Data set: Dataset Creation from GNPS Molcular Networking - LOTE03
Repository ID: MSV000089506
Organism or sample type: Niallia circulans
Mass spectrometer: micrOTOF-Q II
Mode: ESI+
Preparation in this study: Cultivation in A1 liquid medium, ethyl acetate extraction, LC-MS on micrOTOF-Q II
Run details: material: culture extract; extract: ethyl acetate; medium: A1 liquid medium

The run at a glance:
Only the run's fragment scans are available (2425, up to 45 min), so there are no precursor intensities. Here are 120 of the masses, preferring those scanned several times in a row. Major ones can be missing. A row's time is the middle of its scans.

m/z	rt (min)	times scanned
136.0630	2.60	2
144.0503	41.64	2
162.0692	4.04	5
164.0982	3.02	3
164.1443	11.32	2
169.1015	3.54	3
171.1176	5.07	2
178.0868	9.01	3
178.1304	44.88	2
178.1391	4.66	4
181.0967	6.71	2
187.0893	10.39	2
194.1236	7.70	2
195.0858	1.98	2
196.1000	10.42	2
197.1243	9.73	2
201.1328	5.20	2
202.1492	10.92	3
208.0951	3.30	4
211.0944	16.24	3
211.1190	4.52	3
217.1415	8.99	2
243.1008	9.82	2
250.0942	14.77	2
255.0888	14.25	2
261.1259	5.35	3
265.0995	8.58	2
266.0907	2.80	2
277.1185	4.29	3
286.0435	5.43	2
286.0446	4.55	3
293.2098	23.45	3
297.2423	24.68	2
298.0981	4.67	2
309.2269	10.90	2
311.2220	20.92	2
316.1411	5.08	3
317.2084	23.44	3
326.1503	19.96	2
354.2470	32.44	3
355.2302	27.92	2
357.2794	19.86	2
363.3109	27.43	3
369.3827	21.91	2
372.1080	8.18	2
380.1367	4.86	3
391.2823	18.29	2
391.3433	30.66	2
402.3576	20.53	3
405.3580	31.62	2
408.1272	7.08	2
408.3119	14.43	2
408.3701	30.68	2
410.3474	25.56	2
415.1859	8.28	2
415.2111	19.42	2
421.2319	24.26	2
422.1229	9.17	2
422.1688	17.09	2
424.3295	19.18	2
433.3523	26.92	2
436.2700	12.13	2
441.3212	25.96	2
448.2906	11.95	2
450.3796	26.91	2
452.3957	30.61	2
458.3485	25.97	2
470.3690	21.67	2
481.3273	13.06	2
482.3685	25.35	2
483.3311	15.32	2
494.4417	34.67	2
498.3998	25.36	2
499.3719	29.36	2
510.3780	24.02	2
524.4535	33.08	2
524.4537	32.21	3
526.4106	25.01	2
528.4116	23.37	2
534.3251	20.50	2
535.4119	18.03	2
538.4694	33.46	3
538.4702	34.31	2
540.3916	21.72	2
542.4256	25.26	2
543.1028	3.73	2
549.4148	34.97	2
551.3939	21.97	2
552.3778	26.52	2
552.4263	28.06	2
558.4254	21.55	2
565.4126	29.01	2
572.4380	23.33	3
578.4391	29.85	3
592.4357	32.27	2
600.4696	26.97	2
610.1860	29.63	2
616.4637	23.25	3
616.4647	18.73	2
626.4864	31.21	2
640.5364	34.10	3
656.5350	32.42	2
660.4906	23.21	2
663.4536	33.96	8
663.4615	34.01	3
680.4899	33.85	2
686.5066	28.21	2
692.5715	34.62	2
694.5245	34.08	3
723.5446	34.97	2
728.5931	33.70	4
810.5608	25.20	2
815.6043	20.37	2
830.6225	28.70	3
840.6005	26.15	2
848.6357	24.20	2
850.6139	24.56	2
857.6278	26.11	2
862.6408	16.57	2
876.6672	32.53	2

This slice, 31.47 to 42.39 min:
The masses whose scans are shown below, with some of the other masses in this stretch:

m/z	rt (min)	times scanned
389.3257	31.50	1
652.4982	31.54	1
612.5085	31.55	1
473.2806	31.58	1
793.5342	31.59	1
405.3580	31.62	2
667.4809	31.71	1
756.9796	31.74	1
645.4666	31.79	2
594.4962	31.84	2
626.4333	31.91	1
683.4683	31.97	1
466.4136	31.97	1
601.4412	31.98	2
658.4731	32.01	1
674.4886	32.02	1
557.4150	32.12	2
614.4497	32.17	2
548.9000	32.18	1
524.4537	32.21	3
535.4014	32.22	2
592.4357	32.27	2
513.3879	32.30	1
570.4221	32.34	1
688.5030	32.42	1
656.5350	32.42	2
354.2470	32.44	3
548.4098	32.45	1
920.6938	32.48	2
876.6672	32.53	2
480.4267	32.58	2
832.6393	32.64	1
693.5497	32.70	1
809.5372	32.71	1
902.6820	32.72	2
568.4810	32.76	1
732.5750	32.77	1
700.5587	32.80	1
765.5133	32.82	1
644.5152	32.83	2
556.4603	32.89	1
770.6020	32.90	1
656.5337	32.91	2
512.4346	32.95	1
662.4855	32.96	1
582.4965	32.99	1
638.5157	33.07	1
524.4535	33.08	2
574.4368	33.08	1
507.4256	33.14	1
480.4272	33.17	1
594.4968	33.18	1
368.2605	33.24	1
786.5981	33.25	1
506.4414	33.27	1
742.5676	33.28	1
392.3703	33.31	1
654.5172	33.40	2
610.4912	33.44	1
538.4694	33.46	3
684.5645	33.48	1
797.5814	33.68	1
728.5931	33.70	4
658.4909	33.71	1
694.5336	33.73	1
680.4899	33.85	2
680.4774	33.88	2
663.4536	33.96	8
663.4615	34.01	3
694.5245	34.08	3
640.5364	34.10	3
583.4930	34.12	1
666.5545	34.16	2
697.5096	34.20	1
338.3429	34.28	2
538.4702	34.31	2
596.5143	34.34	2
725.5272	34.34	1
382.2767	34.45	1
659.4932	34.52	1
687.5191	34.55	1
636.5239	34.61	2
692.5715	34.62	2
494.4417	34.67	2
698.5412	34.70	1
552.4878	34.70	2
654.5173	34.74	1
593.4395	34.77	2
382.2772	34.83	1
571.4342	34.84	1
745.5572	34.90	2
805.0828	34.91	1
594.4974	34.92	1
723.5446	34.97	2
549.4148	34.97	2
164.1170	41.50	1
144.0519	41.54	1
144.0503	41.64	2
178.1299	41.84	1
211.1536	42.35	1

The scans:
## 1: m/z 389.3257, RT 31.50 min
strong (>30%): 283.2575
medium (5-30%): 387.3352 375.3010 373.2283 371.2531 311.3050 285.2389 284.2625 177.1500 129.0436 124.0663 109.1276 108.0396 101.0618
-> Ion formula probably C22H45O5+. Some main peaks are unassigned, so the spectrum may be mixed.

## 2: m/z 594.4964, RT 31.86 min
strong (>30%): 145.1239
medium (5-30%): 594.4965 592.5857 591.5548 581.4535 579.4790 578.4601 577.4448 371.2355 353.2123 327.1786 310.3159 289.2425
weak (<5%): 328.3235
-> Ion formula probably C32H68NO8+. Some main peaks are unassigned, so the spectrum may be mixed.

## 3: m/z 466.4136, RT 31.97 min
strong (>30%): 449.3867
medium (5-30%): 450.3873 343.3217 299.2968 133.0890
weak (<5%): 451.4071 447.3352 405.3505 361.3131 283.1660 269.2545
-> Precursor loses NH3 to 449.3867. Formula candidates: C31H52N3+, score 0.71. If right, neutral C31H51N3, [M+H]+. Assuming C31H52N3+: assigned ions: 449.3867 C31H49N2+, 405.3505 C30H45+. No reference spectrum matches.

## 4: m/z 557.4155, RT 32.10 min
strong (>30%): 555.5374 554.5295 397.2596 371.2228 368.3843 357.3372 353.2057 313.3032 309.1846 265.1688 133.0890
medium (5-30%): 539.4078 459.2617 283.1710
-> Precursor loses H2O to 539.4078. Formula: undetermined. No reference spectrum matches.

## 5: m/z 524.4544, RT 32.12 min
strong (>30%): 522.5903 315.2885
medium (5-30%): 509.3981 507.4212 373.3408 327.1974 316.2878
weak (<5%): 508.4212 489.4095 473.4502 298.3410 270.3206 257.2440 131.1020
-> Ion formula probably C28H62NO7+. Some main peaks are unassigned, so the spectrum may be mixed.

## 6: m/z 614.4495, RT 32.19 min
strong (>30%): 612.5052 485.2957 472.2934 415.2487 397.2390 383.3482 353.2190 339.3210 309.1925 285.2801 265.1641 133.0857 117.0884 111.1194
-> Ion formula probably C30H64NO11+.

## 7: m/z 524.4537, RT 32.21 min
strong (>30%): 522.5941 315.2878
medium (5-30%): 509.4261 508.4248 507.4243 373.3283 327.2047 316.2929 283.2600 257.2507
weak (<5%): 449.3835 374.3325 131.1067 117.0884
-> Ion formula probably C28H62NO7+. Some main peaks are unassigned, so the spectrum may be mixed.

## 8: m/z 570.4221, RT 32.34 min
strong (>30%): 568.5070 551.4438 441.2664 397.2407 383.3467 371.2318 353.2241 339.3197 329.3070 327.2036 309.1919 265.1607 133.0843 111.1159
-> Ion formula probably C28H60NO10+.

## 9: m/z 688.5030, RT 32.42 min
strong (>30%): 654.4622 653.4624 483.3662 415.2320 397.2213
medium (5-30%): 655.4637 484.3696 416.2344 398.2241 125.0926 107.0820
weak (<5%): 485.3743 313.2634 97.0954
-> The ion is C37H70NO10+. Likely class: Glycerolipids.
Peak formulas, by exact mass:
415.2320: C21H35O8+
483.3662: C28H51O6+
653.4624: C37H65O9+ loss of H2O + NH3
654.4622: C36H64NO9+

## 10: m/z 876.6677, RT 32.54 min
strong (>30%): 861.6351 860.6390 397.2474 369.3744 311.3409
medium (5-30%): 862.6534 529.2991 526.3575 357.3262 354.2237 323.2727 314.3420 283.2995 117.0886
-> Formula: undetermined. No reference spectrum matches.

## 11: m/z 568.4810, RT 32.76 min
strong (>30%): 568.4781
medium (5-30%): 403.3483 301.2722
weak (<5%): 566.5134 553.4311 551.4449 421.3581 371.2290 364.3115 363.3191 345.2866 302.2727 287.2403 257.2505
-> Ion formula probably C30H66NO8+. This scan alone may not settle the call.

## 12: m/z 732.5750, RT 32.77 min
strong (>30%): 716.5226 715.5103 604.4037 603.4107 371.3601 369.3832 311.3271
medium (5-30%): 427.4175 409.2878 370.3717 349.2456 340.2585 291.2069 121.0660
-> By mass alone: 121.0660 C8H9O+. Formula: undetermined. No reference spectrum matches.

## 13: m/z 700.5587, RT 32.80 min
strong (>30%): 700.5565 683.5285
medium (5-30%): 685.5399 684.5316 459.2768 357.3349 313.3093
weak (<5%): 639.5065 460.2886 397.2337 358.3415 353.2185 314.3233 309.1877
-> Ion formula probably C36H78NO11+.
Peak formulas, by exact mass:
309.1877: C21H25O2+
313.3093: C20H41O2+
357.3349: C22H45O3+
639.5065: C34H71O10+ loss of C2H7NO
683.5285: C36H75O11+ loss of NH3
684.5316: C35H74NO11+ loss of CH4
700.5565: C36H78NO11+ (precursor)

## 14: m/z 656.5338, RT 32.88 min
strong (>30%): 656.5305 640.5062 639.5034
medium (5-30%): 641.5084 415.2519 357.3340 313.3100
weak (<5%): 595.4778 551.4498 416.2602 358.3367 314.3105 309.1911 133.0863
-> Tentatively CCCCCCCCCCCCCCCCOCCOCCOCCOCCOCCOCCOCCOCCOCCO or a related isomer (C34H70O10, [M+NH4]+). Likely class: Organooxygen compounds.
Peak formulas, by exact mass:
313.3100: C20H41O2+
357.3340: C22H45O3+
415.2519: C18H39O10+
639.5034: C34H71O10+ loss of NH3
656.5305: C34H74NO10+ (precursor)

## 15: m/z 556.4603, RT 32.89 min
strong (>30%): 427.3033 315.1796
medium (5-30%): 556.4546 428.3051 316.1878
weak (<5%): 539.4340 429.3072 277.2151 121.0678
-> Formula candidates: C32H62NO6+, score 0.45. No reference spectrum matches.

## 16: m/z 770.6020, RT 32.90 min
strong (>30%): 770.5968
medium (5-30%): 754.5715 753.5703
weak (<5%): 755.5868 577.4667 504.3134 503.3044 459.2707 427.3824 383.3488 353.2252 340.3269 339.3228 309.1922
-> Ion formula probably C40H84NO12+.
Peak formulas, by exact mass:
309.1922: C14H29O7+
353.2252: C27H29+
503.3044: C22H47O12+
753.5703: C40H81O12+ loss of NH3
770.5968: C40H84NO12+ (precursor)

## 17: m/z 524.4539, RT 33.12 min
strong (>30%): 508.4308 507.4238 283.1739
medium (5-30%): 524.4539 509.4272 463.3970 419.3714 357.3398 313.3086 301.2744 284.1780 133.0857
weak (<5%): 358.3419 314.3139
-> Tentatively CCCCCCCCCCCCCCCCOCCOCCOCCOCCOCCOCCO or a related isomer (C28H58O7, [M+NH4]+). Likely class: Organooxygen compounds.
Peak formulas, by exact mass:
283.1739: C12H27O7+
419.3714: C24H51O5+
463.3970: C26H55O6+ loss of C2H7NO
507.4238: C28H59O7+ loss of NH3
524.4539: C28H62NO7+ (precursor)

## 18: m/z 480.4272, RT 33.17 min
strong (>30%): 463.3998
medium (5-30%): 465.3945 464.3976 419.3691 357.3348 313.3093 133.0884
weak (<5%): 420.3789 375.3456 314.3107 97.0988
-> The ion is C26H58NO6+. Likely class: Organooxygen compounds.
Peak formulas, by exact mass:
463.3998: C26H55O6+ loss of NH3
464.3976: C25H54NO6+ loss of CH4

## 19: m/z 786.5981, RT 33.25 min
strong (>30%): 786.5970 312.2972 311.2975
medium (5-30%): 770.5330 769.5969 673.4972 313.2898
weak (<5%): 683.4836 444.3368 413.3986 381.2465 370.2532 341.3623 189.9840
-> Ion formula probably C40H84NO13+. This scan alone may not settle the call.

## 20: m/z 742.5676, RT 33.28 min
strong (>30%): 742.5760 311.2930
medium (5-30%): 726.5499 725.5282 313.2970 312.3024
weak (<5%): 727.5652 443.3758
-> Tentatively CCCCCCCCCCCCCCCCCC(=O)OCCOCCOCCOCCOCCOCCOCCOCCOCCOCCO or a related isomer (C38H76O12, [M+NH4]+). Likely class: Fatty Acyls.
Peak formulas, by exact mass:
311.2930: C20H39O2+
742.5760: C38H80NO12+ (precursor)

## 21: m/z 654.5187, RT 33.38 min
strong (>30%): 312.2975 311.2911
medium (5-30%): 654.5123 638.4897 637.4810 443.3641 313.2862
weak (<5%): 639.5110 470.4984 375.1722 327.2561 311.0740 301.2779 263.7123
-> Ion formula probably C34H72NO10+. This scan alone may not settle the call. Some main peaks are unassigned, so the spectrum may be mixed.

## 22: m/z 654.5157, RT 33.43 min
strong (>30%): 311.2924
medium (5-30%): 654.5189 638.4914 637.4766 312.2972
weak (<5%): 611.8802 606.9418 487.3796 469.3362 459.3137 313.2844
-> Tentatively CCCCCCCCCCCCCCCCCC(=O)OCCOCCOCCOCCOCCOCCOCCOCCO or a related isomer (C34H68O10, [M+NH4]+). This scan alone may not settle the call.
Peak formulas, by exact mass:
311.2924: C20H39O2+
654.5189: C34H72NO10+ (precursor)

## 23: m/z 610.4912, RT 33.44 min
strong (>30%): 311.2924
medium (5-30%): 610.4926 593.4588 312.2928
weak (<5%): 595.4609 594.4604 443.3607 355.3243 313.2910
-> Tentatively CCCCCCCCCCCCCCCCCC(=O)OCCOCCOCCOCCOCCOCCOCCO or a related isomer (C32H64O9, [M+NH4]+). Likely class: Fatty Acyls.
Peak formulas, by exact mass:
311.2924: C20H39O2+
593.4588: C32H65O9+ loss of NH3
610.4926: C32H68NO9+ (precursor)

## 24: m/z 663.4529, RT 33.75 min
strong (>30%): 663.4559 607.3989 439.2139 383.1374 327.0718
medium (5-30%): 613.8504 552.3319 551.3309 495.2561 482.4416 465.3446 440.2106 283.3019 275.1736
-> Ion formula probably C42H64O4P+. Another ion of the same compound would help confirm this.

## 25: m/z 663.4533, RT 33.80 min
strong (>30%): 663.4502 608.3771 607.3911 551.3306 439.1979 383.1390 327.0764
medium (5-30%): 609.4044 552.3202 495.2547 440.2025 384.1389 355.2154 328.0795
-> Ion C42H64O4P+, likely [M+H]+ of C42H63O4P; structure open. Likely class: Organic phosphoric acids and derivatives.
Possible structures for C42H63O4P [M+H]+ (probability):
Tris(2,4-di-tert-butylphenyl)phosphate, CC(C)(C)c1ccc(OP(=O)(Oc2ccc(C(C)(C)C)cc2C(C)(C)C)Oc2ccc(C(C)(C)C)cc2C(C)(C)C)c(C(C)(C)C)c1, p=0.16
not listed, p=0.84
Peak formulas, by exact mass:
327.0764: C18H16O4P+
383.1390: C22H24O4P+
551.3306: C34H48O4P+
607.3911: C38H56O4P+ loss of C4H8
609.4044: C38H58O4P+ loss of C4H6
663.4502: C42H64O4P+ (precursor)

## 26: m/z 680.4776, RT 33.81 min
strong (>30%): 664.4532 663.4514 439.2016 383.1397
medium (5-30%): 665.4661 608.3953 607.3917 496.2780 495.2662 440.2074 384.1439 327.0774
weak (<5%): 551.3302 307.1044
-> Appears at about the same time as scan 25, and together they fit one molecule, C42H63O4P, as [M+H]+ there and [M+NH4]+ here. The ion is then C42H67NO4P+.
Peak formulas, by exact mass:
327.0774: C18H16O4P+
383.1397: C22H24O4P+
439.2016: C26H32O4P+
495.2662: C30H40O4P+
551.3302: C34H48O4P+
607.3917: C38H56O4P+ loss of C4H11N
663.4514: C42H64O4P+ loss of NH3
664.4532: C41H63NO4P+ loss of CH4

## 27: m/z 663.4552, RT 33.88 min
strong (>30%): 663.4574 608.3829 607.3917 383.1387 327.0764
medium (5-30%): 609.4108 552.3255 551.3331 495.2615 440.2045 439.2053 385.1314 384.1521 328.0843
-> Likely Tris(2,4-di-tert-butylphenyl)phosphate, CC(C)(C)c1ccc(OP(=O)(Oc2ccc(C(C)(C)C)cc2C(C)(C)C)Oc2ccc(C(C)(C)C)cc2C(C)(C)C)c(C(C)(C)C)c1 (C42H63O4P, [M+H]+). Likely class: Organic phosphoric acids and derivatives.
Possible structures for C42H63O4P [M+H]+ (probability):
Tris(2,4-di-tert-butylphenyl)phosphate, CC(C)(C)c1ccc(OP(=O)(Oc2ccc(C(C)(C)C)cc2C(C)(C)C)Oc2ccc(C(C)(C)C)cc2C(C)(C)C)c(C(C)(C)C)c1, p=0.71
not listed, p=0.29
Peak formulas, by exact mass:
327.0764: C18H16O4P+
383.1387: C22H24O4P+
439.2053: C26H32O4P+
551.3331: C34H48O4P+
607.3917: C38H56O4P+ loss of C4H8
609.4108: C38H58O4P+ loss of C4H6
663.4574: C42H64O4P+ (precursor)

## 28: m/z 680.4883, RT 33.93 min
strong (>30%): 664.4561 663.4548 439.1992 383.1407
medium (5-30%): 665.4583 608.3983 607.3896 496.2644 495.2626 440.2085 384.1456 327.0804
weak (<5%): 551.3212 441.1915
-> Likely Tris(2,4-di-tert-butylphenyl)phosphate, CC(C)(C)c1ccc(OP(=O)(Oc2ccc(C(C)(C)C)cc2C(C)(C)C)Oc2ccc(C(C)(C)C)cc2C(C)(C)C)c(C(C)(C)C)c1 (C42H63O4P, [M+NH4]+). Likely class: Organic phosphoric acids and derivatives.
Possible structures for C42H63O4P [M+NH4]+ (probability):
Tris(2,4-di-tert-butylphenyl)phosphate, CC(C)(C)c1ccc(OP(=O)(Oc2ccc(C(C)(C)C)cc2C(C)(C)C)Oc2ccc(C(C)(C)C)cc2C(C)(C)C)c(C(C)(C)C)c1, p=0.82
not listed, p=0.18
Peak formulas, by exact mass:
383.1407: C22H24O4P+
495.2626: C30H40O4P+
607.3896: C38H56O4P+ loss of C4H11N
663.4548: C42H64O4P+ loss of NH3

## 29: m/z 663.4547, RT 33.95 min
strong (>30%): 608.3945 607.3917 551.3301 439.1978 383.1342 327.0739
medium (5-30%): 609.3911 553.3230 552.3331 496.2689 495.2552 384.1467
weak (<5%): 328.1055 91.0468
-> Ion formula probably C42H64O4P+. This scan alone may not settle the call.

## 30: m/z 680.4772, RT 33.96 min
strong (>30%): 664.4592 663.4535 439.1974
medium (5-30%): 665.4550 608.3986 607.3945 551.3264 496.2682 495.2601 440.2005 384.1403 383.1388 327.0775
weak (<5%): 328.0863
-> Comes out with scan 27, and together they fit one molecule, C42H63O4P, as [M+H]+ there and [M+NH4]+ here. [M+NH4]+ of C42H63O4P; best candidate, uncertain: Tris(2,4-di-tert-butylphenyl)phosphate, CC(C)(C)c1ccc(OP(=O)(Oc2ccc(C(C)(C)C)cc2C(C)(C)C)Oc2ccc(C(C)(C)C)cc2C(C)(C)C)c(C(C)(C)C)c1. Likely class: Organic phosphoric acids and derivatives.
Possible structures for C42H63O4P [M+NH4]+ (probability):
Tris(2,4-di-tert-butylphenyl)phosphate, CC(C)(C)c1ccc(OP(=O)(Oc2ccc(C(C)(C)C)cc2C(C)(C)C)Oc2ccc(C(C)(C)C)cc2C(C)(C)C)c(C(C)(C)C)c1, p=0.64
not listed, p=0.36
Peak formulas, by exact mass:
327.0775: C18H16O4P+
383.1388: C22H24O4P+
551.3264: C34H48O4P+
607.3945: C38H56O4P+ loss of C4H11N
663.4535: C42H64O4P+ loss of NH3

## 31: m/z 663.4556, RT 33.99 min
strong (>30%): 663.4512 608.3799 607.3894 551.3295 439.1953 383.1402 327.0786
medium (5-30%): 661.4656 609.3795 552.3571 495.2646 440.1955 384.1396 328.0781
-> Ion C42H64O4P+, likely [M+H]+ of C42H63O4P; structure open. Likely class: Organic phosphoric acids and derivatives.
Possible structures for C42H63O4P [M+H]+ (probability):
Tris(2,4-di-tert-butylphenyl)phosphate, CC(C)(C)c1ccc(OP(=O)(Oc2ccc(C(C)(C)C)cc2C(C)(C)C)Oc2ccc(C(C)(C)C)cc2C(C)(C)C)c(C(C)(C)C)c1, p=0.43
not listed, p=0.57
Peak formulas, by exact mass:
383.1402: C22H24O4P+
495.2646: C30H40O4P+
551.3295: C34H48O4P+
607.3894: C38H56O4P+ loss of C4H8
663.4512: C42H64O4P+ (precursor)

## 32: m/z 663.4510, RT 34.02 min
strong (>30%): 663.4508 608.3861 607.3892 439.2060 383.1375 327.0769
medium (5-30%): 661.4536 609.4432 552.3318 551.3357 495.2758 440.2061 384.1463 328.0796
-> The ion is C42H64O4P+. This scan alone may not settle the call.

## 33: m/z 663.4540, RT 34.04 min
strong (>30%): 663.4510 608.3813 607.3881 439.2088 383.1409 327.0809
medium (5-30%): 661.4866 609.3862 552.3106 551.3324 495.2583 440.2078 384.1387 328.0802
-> Ion C42H64O4P+, likely [M+H]+ of C42H63O4P; structure open.

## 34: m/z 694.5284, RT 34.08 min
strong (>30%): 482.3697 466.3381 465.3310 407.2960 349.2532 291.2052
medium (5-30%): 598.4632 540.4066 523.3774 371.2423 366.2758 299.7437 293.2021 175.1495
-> Formula: undetermined. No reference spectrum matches.

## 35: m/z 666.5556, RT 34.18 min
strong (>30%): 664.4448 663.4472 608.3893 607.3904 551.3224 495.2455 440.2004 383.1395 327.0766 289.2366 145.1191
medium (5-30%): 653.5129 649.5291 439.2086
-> Precursor loses NH3 to 649.5291. Formula: undetermined. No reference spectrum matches.

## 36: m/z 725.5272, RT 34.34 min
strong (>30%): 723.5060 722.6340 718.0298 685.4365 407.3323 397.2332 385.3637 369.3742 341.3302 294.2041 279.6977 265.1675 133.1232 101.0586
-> By mass alone: 133.1232 C7H17O2+. Formula: undetermined. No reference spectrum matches.

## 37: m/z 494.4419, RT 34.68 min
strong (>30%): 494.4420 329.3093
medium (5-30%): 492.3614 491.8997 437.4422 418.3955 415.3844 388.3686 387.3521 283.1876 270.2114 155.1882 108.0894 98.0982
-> Formula candidates: C31H57N3Na+, score 0.08. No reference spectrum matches.

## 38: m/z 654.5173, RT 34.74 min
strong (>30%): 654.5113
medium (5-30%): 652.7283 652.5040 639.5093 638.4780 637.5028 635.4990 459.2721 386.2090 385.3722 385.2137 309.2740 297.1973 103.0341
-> Formula: undetermined. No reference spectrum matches.

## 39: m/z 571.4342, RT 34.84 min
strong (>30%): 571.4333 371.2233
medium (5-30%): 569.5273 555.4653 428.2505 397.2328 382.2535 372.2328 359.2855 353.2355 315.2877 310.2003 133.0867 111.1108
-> Ion formula probably C34H60NaO5+. Some main peaks are unassigned, so the spectrum may be mixed.

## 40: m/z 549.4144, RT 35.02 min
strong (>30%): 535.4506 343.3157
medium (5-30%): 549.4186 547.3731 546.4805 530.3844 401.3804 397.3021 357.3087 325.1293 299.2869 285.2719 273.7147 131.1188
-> By mass alone: 131.1188 C6H15N2O+. Formula: undetermined. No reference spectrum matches.

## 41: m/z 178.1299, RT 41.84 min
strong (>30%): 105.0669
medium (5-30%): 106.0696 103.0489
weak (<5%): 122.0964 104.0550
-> Formula: undetermined. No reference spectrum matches.

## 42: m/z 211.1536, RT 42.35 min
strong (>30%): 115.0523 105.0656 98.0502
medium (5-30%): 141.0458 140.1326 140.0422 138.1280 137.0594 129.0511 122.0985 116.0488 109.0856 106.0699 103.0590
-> Formula: undetermined. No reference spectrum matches.

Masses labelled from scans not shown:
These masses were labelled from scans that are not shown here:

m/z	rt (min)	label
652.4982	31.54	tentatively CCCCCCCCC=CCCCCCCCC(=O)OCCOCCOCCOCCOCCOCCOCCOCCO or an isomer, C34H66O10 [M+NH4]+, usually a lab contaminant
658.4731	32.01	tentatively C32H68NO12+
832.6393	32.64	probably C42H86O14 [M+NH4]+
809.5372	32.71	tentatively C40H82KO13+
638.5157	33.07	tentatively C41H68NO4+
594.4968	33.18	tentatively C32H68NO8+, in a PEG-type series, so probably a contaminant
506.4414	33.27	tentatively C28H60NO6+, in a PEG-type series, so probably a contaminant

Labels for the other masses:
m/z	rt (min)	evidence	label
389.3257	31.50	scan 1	tentatively C22H45O5+ (the spectrum may be mixed)
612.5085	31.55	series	probably an ethoxylated polymer, one of a series 44.026 Da apart in neutral mass
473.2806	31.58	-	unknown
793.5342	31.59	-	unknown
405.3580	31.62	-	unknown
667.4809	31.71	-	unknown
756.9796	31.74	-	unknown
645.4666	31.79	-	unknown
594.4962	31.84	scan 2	tentatively C32H68NO8+ (the spectrum may be mixed), in a PEG-type series, so probably a contaminant
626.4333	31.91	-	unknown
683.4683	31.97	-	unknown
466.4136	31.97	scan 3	unknown
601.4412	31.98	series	probably an ethoxylated polymer, one of a series 44.026 Da apart in neutral mass
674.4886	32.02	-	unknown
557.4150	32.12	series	probably an ethoxylated polymer, one of a series 44.026 Da apart in neutral mass
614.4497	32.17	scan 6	tentatively C30H64NO11+
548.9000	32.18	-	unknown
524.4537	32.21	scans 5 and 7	tentatively C28H62NO7+ (the spectrum may be mixed), in a PEG-type series, so probably a contaminant
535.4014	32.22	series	probably an ethoxylated polymer, one of a series 44.026 Da apart in neutral mass
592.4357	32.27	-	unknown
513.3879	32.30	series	probably an ethoxylated polymer, one of a series 44.026 Da apart in neutral mass
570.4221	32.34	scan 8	tentatively C28H60NO10+
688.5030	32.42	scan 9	C37H70NO10+
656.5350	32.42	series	probably an ethoxylated polymer, one of a series 44.026 Da apart in neutral mass
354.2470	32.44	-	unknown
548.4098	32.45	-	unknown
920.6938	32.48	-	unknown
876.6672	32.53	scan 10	unknown
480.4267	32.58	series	probably an ethoxylated polymer, one of a series 44.026 Da apart in neutral mass
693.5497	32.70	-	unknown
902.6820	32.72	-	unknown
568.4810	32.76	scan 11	tentatively C30H66NO8+, in a PEG-type series, so probably a contaminant
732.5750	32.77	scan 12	unknown
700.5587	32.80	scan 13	tentatively C36H78NO11+
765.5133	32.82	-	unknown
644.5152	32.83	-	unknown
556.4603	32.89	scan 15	unknown
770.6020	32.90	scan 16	tentatively C40H84NO12+
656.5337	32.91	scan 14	tentatively CCCCCCCCCCCCCCCCOCCOCCOCCOCCOCCOCCOCCOCCOCCO or an isomer, C34H70O10 [M+NH4]+, usually a lab contaminant
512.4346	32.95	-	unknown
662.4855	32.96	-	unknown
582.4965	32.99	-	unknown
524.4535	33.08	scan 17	tentatively CCCCCCCCCCCCCCCCOCCOCCOCCOCCOCCOCCO or an isomer, C28H58O7 [M+NH4]+, usually a lab contaminant
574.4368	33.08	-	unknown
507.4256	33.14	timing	probably [M+H]+ of the molecule that gives 524.4535 (tentatively CCCCCCCCCCCCCCCCOCCOCCOCCOCCOCCOCCO or an isomer), usually a lab contaminant
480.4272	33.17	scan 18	C26H58NO6+
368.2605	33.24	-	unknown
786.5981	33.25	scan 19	tentatively C40H84NO13+
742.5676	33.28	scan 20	tentatively CCCCCCCCCCCCCCCCCC(=O)OCCOCCOCCOCCOCCOCCOCCOCCOCCOCCO or an isomer, C38H76O12 [M+NH4]+, usually a lab contaminant
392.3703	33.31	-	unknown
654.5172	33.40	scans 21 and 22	tentatively CCCCCCCCCCCCCCCCCC(=O)OCCOCCOCCOCCOCCOCCOCCOCCO or an isomer, C34H68O10 [M+NH4]+, usually a lab contaminant
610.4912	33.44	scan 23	tentatively CCCCCCCCCCCCCCCCCC(=O)OCCOCCOCCOCCOCCOCCOCCO or an isomer, C32H64O9 [M+NH4]+, usually a lab contaminant
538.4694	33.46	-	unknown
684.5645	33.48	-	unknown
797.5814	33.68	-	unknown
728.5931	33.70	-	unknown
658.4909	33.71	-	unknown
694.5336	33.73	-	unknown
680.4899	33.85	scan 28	likely Tris(2,4-di-tert-butylphenyl)phosphate, C42H63O4P [M+NH4]+, usually a lab contaminant
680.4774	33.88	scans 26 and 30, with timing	probably [M+NH4]+ of the molecule that gives 663.4536 (likely Tris(2,4-di-tert-butylphenyl)phosphate), usually a lab contaminant
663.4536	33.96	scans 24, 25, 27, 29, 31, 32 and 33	likely Tris(2,4-di-tert-butylphenyl)phosphate, C42H63O4P [M+H]+, usually a lab contaminant
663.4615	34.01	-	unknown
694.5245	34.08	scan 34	unknown
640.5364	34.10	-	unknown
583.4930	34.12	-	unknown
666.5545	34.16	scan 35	unknown
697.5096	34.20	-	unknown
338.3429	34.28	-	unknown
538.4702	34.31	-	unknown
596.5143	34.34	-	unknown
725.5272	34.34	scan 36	unknown
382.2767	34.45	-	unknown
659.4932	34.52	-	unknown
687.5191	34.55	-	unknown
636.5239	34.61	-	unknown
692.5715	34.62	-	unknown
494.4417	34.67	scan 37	unknown
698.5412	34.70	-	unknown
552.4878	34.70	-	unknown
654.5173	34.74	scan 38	unknown
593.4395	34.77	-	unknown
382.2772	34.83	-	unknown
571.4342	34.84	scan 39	tentatively C34H60NaO5+ (the spectrum may be mixed)
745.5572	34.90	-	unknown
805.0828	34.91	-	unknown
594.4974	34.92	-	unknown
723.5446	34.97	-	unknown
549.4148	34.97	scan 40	unknown
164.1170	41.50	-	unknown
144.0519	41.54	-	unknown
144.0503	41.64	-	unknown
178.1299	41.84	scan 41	unknown
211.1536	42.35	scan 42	unknown

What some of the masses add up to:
- At 33.08 min, 2 masses probably come from one molecule, tentatively CCCCCCCCCCCCCCCCOCCOCCOCCOCCOCCOCCO or an isomer (C28H58O7), usually a lab contaminant: 524.4535 [M+NH4]+ and 507.4256 [M+H]+.
- At 33.96 min, 2 masses probably come from one molecule, likely Tris(2,4-di-tert-butylphenyl)phosphate (C42H63O4P), usually a lab contaminant: 663.4536 [M+H]+ and 680.4774 [M+NH4]+.